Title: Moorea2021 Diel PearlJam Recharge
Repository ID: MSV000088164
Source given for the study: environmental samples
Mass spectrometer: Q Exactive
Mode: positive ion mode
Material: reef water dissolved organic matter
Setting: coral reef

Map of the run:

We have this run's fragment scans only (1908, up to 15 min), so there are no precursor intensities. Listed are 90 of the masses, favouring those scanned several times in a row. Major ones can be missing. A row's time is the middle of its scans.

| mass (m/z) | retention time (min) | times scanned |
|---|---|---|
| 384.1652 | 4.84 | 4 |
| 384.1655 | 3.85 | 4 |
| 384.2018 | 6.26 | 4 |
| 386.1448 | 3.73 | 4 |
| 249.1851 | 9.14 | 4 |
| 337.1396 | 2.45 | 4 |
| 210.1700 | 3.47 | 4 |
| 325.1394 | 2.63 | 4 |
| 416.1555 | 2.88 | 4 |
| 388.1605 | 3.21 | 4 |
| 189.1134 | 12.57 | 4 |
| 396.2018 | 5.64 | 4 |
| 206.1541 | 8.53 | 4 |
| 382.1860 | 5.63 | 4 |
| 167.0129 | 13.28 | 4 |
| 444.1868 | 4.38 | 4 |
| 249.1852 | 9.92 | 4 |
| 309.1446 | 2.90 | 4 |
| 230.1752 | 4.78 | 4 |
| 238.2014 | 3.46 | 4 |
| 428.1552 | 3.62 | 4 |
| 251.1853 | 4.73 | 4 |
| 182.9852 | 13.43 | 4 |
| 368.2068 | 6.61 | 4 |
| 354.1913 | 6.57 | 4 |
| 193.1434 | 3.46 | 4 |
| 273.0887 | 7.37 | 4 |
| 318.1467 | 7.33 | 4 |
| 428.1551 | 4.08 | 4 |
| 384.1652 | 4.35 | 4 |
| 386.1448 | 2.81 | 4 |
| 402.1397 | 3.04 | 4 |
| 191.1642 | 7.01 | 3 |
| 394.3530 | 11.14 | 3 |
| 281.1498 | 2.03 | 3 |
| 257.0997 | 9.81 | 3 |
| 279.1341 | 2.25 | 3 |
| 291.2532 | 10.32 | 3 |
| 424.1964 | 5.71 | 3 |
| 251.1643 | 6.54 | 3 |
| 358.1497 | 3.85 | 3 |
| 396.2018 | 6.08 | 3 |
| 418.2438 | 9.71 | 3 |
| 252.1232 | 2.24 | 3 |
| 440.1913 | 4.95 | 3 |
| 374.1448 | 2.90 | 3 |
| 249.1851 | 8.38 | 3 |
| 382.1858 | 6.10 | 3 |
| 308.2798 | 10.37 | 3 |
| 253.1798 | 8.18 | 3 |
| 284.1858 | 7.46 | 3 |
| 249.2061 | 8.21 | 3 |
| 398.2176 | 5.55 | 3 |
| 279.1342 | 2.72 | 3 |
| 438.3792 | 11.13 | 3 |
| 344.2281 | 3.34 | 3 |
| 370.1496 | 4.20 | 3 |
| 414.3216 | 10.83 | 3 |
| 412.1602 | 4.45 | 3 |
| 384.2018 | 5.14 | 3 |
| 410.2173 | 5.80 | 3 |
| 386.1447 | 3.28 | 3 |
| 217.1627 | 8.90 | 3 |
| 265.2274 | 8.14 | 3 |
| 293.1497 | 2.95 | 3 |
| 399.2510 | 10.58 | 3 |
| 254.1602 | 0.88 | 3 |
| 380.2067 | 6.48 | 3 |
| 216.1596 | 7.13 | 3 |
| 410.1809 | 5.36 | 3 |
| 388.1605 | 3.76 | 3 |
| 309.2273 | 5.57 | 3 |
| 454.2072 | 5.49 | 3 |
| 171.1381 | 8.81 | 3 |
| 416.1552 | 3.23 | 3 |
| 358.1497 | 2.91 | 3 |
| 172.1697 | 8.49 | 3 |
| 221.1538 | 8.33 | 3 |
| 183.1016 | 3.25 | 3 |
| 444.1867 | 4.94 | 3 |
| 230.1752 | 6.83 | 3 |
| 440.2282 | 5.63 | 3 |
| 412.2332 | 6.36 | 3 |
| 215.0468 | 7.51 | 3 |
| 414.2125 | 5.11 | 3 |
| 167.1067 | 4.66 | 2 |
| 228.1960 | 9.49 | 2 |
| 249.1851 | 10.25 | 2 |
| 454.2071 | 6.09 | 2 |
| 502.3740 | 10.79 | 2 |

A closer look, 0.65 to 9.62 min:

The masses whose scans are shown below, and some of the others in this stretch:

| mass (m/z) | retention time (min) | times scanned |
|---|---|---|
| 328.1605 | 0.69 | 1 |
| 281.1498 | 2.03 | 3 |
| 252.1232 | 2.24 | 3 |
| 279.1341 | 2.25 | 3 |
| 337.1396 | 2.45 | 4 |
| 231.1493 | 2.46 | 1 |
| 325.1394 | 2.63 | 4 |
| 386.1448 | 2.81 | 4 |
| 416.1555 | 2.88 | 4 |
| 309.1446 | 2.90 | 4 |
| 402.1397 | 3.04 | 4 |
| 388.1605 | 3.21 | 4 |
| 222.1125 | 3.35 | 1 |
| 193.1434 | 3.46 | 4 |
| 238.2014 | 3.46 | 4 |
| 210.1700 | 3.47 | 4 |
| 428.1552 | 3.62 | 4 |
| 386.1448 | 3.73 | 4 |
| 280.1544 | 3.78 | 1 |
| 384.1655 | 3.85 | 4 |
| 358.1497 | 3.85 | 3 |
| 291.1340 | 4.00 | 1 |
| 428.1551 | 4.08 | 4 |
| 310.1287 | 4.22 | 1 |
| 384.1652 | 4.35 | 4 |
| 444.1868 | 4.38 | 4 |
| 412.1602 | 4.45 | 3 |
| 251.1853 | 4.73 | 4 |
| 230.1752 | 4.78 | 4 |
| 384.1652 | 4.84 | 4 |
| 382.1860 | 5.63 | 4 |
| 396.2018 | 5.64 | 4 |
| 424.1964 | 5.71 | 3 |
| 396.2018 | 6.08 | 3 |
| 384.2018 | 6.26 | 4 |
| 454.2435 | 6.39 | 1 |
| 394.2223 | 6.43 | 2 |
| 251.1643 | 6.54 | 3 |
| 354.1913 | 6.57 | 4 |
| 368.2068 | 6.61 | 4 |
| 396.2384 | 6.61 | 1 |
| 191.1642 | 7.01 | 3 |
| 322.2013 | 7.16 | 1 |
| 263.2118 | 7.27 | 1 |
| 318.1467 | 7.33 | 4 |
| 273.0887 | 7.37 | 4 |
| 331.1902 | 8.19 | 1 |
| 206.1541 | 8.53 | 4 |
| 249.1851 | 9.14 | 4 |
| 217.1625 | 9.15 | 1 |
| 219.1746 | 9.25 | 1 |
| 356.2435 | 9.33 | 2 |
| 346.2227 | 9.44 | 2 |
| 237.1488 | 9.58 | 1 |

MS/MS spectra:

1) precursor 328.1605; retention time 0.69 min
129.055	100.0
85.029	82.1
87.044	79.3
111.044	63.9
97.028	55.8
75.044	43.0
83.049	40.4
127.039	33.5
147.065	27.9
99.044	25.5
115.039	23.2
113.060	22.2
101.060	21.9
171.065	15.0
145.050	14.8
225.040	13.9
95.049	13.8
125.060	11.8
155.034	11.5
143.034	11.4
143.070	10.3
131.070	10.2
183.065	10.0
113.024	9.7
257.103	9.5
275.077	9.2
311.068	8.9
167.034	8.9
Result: C12H26NO9+; most likely C12H22O9 as [M+NH4]+. No structure assigned. Estimated probability 0.89. Likely class: Organooxygen compounds.
Peak formulas, by exact mass: m/z 75.044 C3H7O2+; m/z 83.049 C5H7O+; m/z 85.029 C4H5O2+; m/z 87.044 C4H7O2+; m/z 95.049 C6H7O+; m/z 97.028 C5H5O2+; m/z 99.044 C5H7O2+; m/z 101.060 C5H9O2+; m/z 111.044 C6H7O2+; m/z 113.024 C5H5O3+; m/z 113.060 C6H9O2+; m/z 115.039 C5H7O3+; m/z 125.060 C7H9O2+; m/z 127.039 C6H7O3+; m/z 129.055 C6H9O3+; m/z 131.070 C6H11O3+; m/z 143.034 C6H7O4+; m/z 143.070 C7H11O3+; m/z 145.050 C6H9O4+; m/z 147.065 C6H11O4+; m/z 155.034 C7H7O4+; m/z 167.034 C8H7O4+; m/z 171.065 C8H11O4+; m/z 183.065 C9H11O4+; m/z 257.103 C12H17O6+

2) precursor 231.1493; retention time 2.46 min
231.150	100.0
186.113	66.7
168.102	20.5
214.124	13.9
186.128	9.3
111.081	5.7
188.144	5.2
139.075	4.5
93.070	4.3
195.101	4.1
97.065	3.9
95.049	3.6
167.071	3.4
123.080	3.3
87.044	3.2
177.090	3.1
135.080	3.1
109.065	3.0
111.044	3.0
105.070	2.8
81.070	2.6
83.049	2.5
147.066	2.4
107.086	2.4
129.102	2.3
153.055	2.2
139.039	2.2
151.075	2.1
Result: Composition C14H19N2O+; not identified further. Another ion of the same compound would help confirm this.

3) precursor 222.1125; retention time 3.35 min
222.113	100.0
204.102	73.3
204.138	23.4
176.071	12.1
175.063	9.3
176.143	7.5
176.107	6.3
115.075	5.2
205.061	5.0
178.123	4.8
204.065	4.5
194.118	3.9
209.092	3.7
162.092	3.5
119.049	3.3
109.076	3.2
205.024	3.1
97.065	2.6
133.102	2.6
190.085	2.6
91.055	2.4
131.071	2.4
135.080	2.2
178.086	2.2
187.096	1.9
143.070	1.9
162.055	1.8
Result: C12H16NO3+; most likely C12H15NO3 as [M+H]+. No structure assigned. Estimated probability 0.90.
Peak formulas, by exact mass: m/z 115.075 C6H11O2+; m/z 119.049 C8H7O+; m/z 162.092 C10H12NO+ (C2H4O2 lost); m/z 175.063 C10H9NO2+•; m/z 176.071 C10H10NO2+ (C2H6O lost); m/z 176.107 C11H14NO+ (CH2O2 lost); m/z 178.123 C11H16NO+ (CO2 lost); m/z 194.118 C11H16NO2+ (CO lost); m/z 204.102 C12H14NO2+ (H2O lost); m/z 222.113 C12H16NO3+ precursor

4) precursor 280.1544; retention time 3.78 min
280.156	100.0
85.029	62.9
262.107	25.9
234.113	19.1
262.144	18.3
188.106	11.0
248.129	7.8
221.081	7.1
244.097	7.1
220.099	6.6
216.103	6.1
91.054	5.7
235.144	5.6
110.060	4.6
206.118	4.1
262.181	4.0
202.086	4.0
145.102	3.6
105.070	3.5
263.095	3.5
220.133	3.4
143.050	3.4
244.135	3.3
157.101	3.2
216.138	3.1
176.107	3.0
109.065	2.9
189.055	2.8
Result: Tentative composition C15H22NO4+. This spectrum alone may not be enough to confirm it. Estimated probability 0.73.
Peak formulas, by exact mass: m/z 85.029 C4H5O2+; m/z 91.054 C7H7+; m/z 105.070 C8H9+; m/z 109.065 C7H9O+; m/z 110.060 C6H8NO+; m/z 143.050 C10H7O+; m/z 145.102 C11H13+; m/z 157.101 C12H13+; m/z 176.107 C11H14NO+; m/z 188.106 C12H14NO+ (C3H8O3 lost); m/z 202.086 C12H12NO2+; m/z 206.118 C12H16NO2+ (C3H6O2 lost); m/z 216.138 C14H18NO+ (CH2O2 + H2O lost); m/z 220.133 C13H18NO2+ (C2H4O2 lost); m/z 221.081 C12H13O4+ (C3H9N lost); m/z 234.113 C13H16NO3+ (C2H6O lost); m/z 248.129 C14H18NO3+ (CH4O lost); m/z 262.144 C15H20NO3+ (H2O lost); m/z 280.156 C15H22NO4+ precursor

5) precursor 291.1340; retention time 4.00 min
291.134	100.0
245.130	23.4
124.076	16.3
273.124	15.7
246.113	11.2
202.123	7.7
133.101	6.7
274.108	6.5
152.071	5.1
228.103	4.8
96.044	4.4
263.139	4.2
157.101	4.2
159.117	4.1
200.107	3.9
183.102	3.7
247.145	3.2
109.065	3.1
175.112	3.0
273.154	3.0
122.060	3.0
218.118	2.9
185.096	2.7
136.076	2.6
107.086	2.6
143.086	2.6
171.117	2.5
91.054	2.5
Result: Composition C15H19N2O4+; not identified further. Estimated probability 0.99.
Peak formulas, by exact mass: m/z 91.054 C7H7+; m/z 96.044 C5H6NO+; m/z 107.086 C8H11+; m/z 109.065 C7H9O+; m/z 122.060 C7H8NO+; m/z 124.076 C7H10NO+; m/z 133.101 C10H13+; m/z 136.076 C8H10NO+; m/z 143.086 C11H11+; m/z 152.071 C8H10NO2+; m/z 157.101 C12H13+; m/z 159.117 C12H15+; m/z 171.117 C13H15+; m/z 175.112 C12H15O+; m/z 183.102 C10H15O3+; m/z 185.096 C13H13O+; m/z 200.107 C13H14NO+ (C2H5NO3 lost); m/z 202.123 C13H16NO+ (C2H3NO3 lost); m/z 218.118 C13H16NO2+ (C2H3NO2 lost); m/z 228.103 C14H14NO2+ (CH5NO2 lost); m/z 246.113 C14H16NO3+ (CH3NO lost); m/z 247.145 C14H19N2O2+ (CO2 lost); m/z 263.139 C14H19N2O3+ (CO lost); m/z 273.124 C15H17N2O3+ (H2O lost); m/z 274.108 C15H16NO4+ (NH3 lost); m/z 291.134 C15H19N2O4+ precursor

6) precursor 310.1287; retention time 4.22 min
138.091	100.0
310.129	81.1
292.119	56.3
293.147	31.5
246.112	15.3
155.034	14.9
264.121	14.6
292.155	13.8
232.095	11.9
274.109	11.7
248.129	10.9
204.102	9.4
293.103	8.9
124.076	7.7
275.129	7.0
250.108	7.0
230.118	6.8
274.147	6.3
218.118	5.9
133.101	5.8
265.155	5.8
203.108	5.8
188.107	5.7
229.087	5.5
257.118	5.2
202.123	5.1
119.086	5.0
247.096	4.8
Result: C15H20NO6+; most likely C15H19NO6 as [M+H]+. No structure assigned. Estimated probability 0.88.
Peak formulas, by exact mass: m/z 119.086 C9H11+; m/z 124.076 C7H10NO+; m/z 133.101 C10H13+; m/z 138.091 C8H12NO+; m/z 155.034 C7H7O4+; m/z 188.107 C12H14NO+; m/z 202.123 C13H16NO+; m/z 203.108 C13H15O2+; m/z 204.102 C12H14NO2+; m/z 218.118 C13H16NO2+ (C2H4O4 lost); m/z 229.087 C14H13O3+; m/z 230.118 C14H16NO2+ (CH4O4 lost); m/z 246.112 C14H16NO3+ (CH2O2 + H2O lost); m/z 247.096 C14H15O4+ (CH5NO2 lost); m/z 248.129 C14H18NO3+ (CH2O3 lost); m/z 250.108 C13H16NO4+ (C2H4O2 lost); m/z 292.119 C15H18NO5+ (H2O lost); m/z 310.129 C15H20NO6+ precursor

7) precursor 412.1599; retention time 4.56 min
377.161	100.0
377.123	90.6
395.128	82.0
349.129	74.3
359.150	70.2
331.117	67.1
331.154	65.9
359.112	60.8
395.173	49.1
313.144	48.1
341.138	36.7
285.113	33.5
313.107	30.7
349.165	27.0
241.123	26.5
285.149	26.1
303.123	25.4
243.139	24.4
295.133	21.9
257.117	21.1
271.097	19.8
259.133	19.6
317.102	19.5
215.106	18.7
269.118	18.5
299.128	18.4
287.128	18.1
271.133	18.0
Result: C19H26NO9+; most likely C19H22O9 as [M+NH4]+. No structure assigned. Estimated probability 0.90.
Peak formulas, by exact mass: m/z 215.106 C14H15O2+; m/z 241.123 C16H17O2+; m/z 257.117 C16H17O3+; m/z 259.133 C16H19O3+; m/z 269.118 C17H17O3+; m/z 271.097 C16H15O4+; m/z 271.133 C17H19O3+; m/z 285.113 C17H17O4+; m/z 285.149 C18H21O3+; m/z 287.128 C17H19O4+; m/z 299.128 C18H19O4+; m/z 303.123 C17H19O5+; m/z 313.107 C18H17O5+; m/z 317.102 C17H17O6+; m/z 331.117 C18H19O6+; m/z 349.129 C18H21O7+ (CH5NO2 lost); m/z 359.112 C19H19O7+ (2 H2O + NH3 lost); m/z 377.123 C19H21O8+ (H2O + NH3 lost)

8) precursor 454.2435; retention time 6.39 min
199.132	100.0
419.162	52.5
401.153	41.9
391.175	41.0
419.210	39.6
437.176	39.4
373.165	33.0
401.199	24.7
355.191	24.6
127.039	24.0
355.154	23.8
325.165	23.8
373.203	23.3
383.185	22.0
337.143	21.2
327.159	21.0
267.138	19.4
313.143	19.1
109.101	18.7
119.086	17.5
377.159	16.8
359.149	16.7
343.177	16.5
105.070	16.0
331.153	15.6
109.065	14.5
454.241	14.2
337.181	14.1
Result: Tentative composition C23H36NO8+. Estimated probability 0.63.
Peak formulas, by exact mass: m/z 105.070 C8H9+; m/z 109.065 C7H9O+; m/z 109.101 C8H13+; m/z 119.086 C9H11+; m/z 127.039 C6H7O3+; m/z 199.132 C11H19O3+; m/z 325.165 C17H25O6+; m/z 327.159 C20H23O4+; m/z 337.181 C22H25O3+; m/z 355.154 C21H23O5+; m/z 355.191 C22H27O4+; m/z 359.149 C20H23O6+; m/z 373.165 C21H25O6+; m/z 377.159 C20H25O7+; m/z 383.185 C23H27O5+; m/z 391.175 C21H27O7+; m/z 454.241 C23H36NO8+ precursor

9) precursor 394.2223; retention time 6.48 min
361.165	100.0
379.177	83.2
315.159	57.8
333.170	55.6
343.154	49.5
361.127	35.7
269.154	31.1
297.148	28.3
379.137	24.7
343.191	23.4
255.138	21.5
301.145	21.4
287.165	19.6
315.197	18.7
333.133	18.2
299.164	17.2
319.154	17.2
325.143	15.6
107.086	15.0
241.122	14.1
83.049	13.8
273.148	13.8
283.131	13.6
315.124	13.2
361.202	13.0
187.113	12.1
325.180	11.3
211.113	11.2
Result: Tentative composition C21H32NO6+.

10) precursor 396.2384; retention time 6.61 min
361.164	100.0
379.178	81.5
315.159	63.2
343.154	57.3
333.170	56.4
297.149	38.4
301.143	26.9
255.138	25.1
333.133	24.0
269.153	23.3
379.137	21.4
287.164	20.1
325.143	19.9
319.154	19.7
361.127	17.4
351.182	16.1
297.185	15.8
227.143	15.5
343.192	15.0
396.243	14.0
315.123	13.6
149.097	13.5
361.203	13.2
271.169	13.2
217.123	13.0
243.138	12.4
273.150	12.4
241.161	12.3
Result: Tentative composition C21H34NO6+.

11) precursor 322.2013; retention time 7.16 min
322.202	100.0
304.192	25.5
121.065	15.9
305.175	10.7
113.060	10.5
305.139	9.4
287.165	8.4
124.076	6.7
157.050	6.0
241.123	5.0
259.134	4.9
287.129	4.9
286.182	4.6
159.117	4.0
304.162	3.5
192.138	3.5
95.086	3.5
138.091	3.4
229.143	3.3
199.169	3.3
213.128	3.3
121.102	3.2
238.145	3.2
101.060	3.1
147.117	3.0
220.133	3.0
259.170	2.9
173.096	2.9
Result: Composition C18H28NO4+; not identified further. Estimated probability 0.99.
Peak formulas, by exact mass: m/z 95.086 C7H11+; m/z 101.060 C5H9O2+; m/z 113.060 C6H9O2+; m/z 121.065 C8H9O+; m/z 121.102 C9H13+; m/z 124.076 C7H10NO+; m/z 138.091 C8H12NO+; m/z 147.117 C11H15+; m/z 157.050 C7H9O4+; m/z 159.117 C12H15+; m/z 173.096 C12H13O+; m/z 192.138 C12H18NO+; m/z 199.169 C12H23O2+; m/z 213.128 C15H17O+; m/z 220.133 C13H18NO2+; m/z 241.123 C16H17O2+; m/z 259.134 C16H19O3+; m/z 259.170 C17H23O2+ (CH5NO2 lost); m/z 287.165 C18H23O3+ (H2O + NH3 lost); m/z 305.175 C18H25O4+ (NH3 lost); m/z 322.202 C18H28NO4+ precursor

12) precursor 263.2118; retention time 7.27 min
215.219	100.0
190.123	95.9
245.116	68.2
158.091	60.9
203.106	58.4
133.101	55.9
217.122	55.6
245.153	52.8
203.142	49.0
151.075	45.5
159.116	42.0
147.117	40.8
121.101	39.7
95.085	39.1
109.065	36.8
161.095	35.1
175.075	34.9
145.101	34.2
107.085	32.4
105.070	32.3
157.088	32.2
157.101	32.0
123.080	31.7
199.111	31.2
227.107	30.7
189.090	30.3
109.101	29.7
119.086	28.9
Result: Small ions: 147.117 C11H15+, 145.101 C11H13+, 119.086 C9H11+, 109.101 C8H13+, 109.065 C7H9O+, 107.085 C8H11+, 105.070 C8H9+, 95.085 C7H11+.

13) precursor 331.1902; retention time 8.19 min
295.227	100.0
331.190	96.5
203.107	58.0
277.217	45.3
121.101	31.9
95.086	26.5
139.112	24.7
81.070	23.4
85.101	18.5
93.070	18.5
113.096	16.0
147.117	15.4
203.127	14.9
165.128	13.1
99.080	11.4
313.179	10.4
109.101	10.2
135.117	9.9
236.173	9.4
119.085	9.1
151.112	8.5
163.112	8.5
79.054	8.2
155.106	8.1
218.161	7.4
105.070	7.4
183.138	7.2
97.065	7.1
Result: Composition C20H27O4+; not identified further. Estimated probability 0.99.
Peak formulas, by exact mass: m/z 79.054 C6H7+; m/z 81.070 C6H9+; m/z 85.101 C6H13+; m/z 93.070 C7H9+; m/z 95.086 C7H11+; m/z 97.065 C6H9O+; m/z 99.080 C6H11O+; m/z 105.070 C8H9+; m/z 109.101 C8H13+; m/z 113.096 C7H13O+; m/z 119.085 C9H11+; m/z 121.101 C9H13+; m/z 135.117 C10H15+; m/z 139.112 C9H15O+; m/z 147.117 C11H15+; m/z 151.112 C10H15O+; m/z 155.106 C9H15O2+; m/z 163.112 C11H15O+; m/z 165.128 C11H17O+; m/z 183.138 C11H19O2+; m/z 203.107 C13H15O2+; m/z 203.127 C10H19O4+; m/z 331.190 C20H27O4+ precursor

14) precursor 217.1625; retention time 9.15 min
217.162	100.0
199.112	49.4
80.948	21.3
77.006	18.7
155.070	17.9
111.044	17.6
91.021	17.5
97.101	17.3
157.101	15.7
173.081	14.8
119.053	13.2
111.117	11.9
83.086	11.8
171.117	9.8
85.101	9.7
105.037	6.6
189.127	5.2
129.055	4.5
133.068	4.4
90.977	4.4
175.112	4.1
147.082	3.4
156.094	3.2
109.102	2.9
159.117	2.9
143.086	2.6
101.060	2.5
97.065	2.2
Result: Tentative composition C12H25OS+. This spectrum alone may not be enough to confirm it.

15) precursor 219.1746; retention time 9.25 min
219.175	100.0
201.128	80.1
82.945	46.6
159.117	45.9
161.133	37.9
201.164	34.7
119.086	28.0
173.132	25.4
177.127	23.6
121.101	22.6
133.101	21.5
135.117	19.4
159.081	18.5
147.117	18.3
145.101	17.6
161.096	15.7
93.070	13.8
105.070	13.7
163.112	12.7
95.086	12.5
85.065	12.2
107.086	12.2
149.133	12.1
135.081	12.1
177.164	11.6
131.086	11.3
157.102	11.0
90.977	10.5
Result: Composition C15H23O+; not identified further. Estimated probability 0.99.
Peak formulas, by exact mass: m/z 85.065 C5H9O+; m/z 93.070 C7H9+; m/z 95.086 C7H11+; m/z 105.070 C8H9+; m/z 107.086 C8H11+; m/z 119.086 C9H11+; m/z 121.101 C9H13+ (C6H10O lost); m/z 131.086 C10H11+ (C5H12O lost); m/z 133.101 C10H13+ (C5H10O lost); m/z 135.081 C9H11O+ (C6H12 lost); m/z 135.117 C10H15+ (C5H8O lost); m/z 145.101 C11H13+ (C4H10O lost); m/z 147.117 C11H15+ (C4H8O lost); m/z 149.133 C11H17+ (C4H6O lost); m/z 157.102 C12H13+; m/z 159.117 C12H15+ (C3H8O lost); m/z 161.096 C11H13O+ (C4H10 lost); m/z 161.133 C12H17+ (C3H6O lost); m/z 163.112 C11H15O+ (C4H8 lost); m/z 173.132 C13H17+ (C2H6O lost); m/z 177.127 C12H17O+ (C3H6 lost); m/z 177.164 C13H21+ (C2H2O lost); m/z 201.164 C15H21+ (H2O lost); m/z 219.175 C15H23O+ precursor

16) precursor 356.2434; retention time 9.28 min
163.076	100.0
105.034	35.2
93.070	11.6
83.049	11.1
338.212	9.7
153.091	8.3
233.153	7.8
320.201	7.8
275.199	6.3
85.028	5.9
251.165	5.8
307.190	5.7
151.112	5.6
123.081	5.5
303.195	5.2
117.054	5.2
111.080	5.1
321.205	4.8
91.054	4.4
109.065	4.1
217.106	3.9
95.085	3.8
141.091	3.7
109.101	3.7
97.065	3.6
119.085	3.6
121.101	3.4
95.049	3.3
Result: C19H34NO5+; most likely C19H30O5 as [M+NH4]+. No structure assigned. Estimated probability 0.83.
Peak formulas, by exact mass: m/z 83.049 C5H7O+; m/z 85.028 C4H5O2+; m/z 91.054 C7H7+; m/z 93.070 C7H9+; m/z 105.034 C7H5O+; m/z 109.065 C7H9O+; m/z 111.080 C7H11O+; m/z 117.054 C5H9O3+; m/z 123.081 C8H11O+; m/z 151.112 C10H15O+; m/z 153.091 C9H13O2+; m/z 163.076 C10H11O2+; m/z 303.195 C19H27O3+ (2 H2O + NH3 lost)

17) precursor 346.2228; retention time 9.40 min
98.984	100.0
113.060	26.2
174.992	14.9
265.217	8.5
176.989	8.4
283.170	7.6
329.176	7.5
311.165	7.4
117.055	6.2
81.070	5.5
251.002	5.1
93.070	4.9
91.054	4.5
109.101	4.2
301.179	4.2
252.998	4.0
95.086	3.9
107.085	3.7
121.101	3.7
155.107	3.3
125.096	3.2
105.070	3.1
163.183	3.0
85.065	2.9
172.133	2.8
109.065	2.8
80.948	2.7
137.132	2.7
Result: Composition C17H32NO6+; not identified further. A better scan would help confirm this. Some main peaks are unassigned, so the spectrum may be mixed.

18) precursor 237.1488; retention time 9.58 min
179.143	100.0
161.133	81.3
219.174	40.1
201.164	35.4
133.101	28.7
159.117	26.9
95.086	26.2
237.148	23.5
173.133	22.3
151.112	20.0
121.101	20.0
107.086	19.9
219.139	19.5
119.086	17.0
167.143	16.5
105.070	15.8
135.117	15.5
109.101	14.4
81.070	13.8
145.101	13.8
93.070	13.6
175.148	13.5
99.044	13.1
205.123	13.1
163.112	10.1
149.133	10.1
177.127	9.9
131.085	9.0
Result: C14H21O3+; most likely C14H20O3 as [M+H]+. No structure assigned. Estimated probability 0.78.
Peak formulas, by exact mass: m/z 81.070 C6H9+; m/z 93.070 C7H9+; m/z 95.086 C7H11+; m/z 99.044 C5H7O2+; m/z 105.070 C8H9+; m/z 107.086 C8H11+; m/z 109.101 C8H13+; m/z 119.086 C9H11+; m/z 121.101 C9H13+; m/z 131.085 C10H11+; m/z 133.101 C10H13+; m/z 135.117 C10H15+; m/z 145.101 C11H13+ (C3H8O3 lost); m/z 149.133 C11H17+ (C3H4O3 lost); m/z 151.112 C10H15O+ (C4H6O2 lost); m/z 159.117 C12H15+ (C2H6O3 lost); m/z 161.133 C12H17+ (C2H4O3 lost); m/z 163.112 C11H15O+ (C3H6O2 lost); m/z 167.143 C11H19O+ (C3H2O2 lost); m/z 173.133 C13H17+ (CH2O2 + H2O lost); m/z 175.148 C13H19+ (CH2O3 lost); m/z 177.127 C12H17O+ (C2H4O2 lost); m/z 179.143 C12H19O+ (C2H2O2 lost); m/z 205.123 C13H17O2+ (CH4O lost); m/z 219.139 C14H19O2+ (H2O lost); m/z 237.148 C14H21O3+ precursor

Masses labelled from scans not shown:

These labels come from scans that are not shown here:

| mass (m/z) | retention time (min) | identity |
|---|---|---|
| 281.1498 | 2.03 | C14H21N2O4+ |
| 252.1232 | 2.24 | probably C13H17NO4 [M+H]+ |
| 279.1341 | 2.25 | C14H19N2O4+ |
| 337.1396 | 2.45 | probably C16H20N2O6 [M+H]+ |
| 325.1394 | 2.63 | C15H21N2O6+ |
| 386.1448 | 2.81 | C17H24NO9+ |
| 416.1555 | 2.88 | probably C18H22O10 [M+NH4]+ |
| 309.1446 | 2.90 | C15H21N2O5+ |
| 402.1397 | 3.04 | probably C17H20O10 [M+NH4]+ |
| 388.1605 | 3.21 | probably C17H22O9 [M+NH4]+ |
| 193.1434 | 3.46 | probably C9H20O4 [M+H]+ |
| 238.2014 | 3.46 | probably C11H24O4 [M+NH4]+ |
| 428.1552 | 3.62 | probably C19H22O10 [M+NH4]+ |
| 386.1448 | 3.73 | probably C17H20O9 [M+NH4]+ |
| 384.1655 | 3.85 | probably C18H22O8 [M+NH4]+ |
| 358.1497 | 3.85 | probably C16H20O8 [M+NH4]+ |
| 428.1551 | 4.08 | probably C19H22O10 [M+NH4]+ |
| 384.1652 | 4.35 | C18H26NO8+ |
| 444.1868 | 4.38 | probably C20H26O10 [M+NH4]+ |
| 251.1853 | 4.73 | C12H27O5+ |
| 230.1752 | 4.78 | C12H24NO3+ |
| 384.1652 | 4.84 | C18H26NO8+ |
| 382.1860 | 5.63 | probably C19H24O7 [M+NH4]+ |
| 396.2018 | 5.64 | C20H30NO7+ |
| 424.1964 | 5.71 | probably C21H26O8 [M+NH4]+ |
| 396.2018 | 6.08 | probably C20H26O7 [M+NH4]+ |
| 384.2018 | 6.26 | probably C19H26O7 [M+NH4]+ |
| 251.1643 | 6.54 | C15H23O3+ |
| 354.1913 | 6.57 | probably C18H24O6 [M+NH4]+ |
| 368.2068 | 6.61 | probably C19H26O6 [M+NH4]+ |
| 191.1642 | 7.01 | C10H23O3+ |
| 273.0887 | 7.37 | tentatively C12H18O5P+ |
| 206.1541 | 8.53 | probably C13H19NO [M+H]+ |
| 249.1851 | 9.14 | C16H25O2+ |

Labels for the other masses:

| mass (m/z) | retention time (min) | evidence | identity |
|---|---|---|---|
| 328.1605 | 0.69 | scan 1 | probably C12H22O9 [M+NH4]+ |
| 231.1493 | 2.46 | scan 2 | probably C14H19N2O+ |
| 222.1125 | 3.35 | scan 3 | probably C12H15NO3 [M+H]+ |
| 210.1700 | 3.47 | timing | probably [M+NH4]+ of the molecule that gives 193.1434 (C9H20O4) |
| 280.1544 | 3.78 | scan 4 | tentatively C15H22NO4+ |
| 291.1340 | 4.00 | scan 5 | C15H19N2O4+ |
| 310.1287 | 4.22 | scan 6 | probably C15H19NO6 [M+H]+ |
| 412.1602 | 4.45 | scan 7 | probably C19H22O9 [M+NH4]+ |
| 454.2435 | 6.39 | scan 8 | tentatively C23H36NO8+ |
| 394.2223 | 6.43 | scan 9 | tentatively C21H32NO6+ |
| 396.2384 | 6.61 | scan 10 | tentatively C21H34NO6+ |
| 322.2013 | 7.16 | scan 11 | C18H28NO4+ |
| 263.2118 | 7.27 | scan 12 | unknown |
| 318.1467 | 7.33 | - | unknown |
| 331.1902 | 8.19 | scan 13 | C20H27O4+ |
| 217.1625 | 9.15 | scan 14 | tentatively C12H25OS+ |
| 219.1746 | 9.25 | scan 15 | C15H23O+ |
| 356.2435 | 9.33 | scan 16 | probably C19H30O5 [M+NH4]+ |
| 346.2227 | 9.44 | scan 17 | probably C17H32NO6+ (the spectrum may be mixed) |
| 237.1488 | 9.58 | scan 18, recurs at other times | probably C14H20O3 [M+H]+ (perhaps background, or a peak's tail) |

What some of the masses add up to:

- At 3.46 min, 2 masses probably come from one molecule, C9H20O4: 193.1434 [M+H]+ and 210.1700 [M+NH4]+.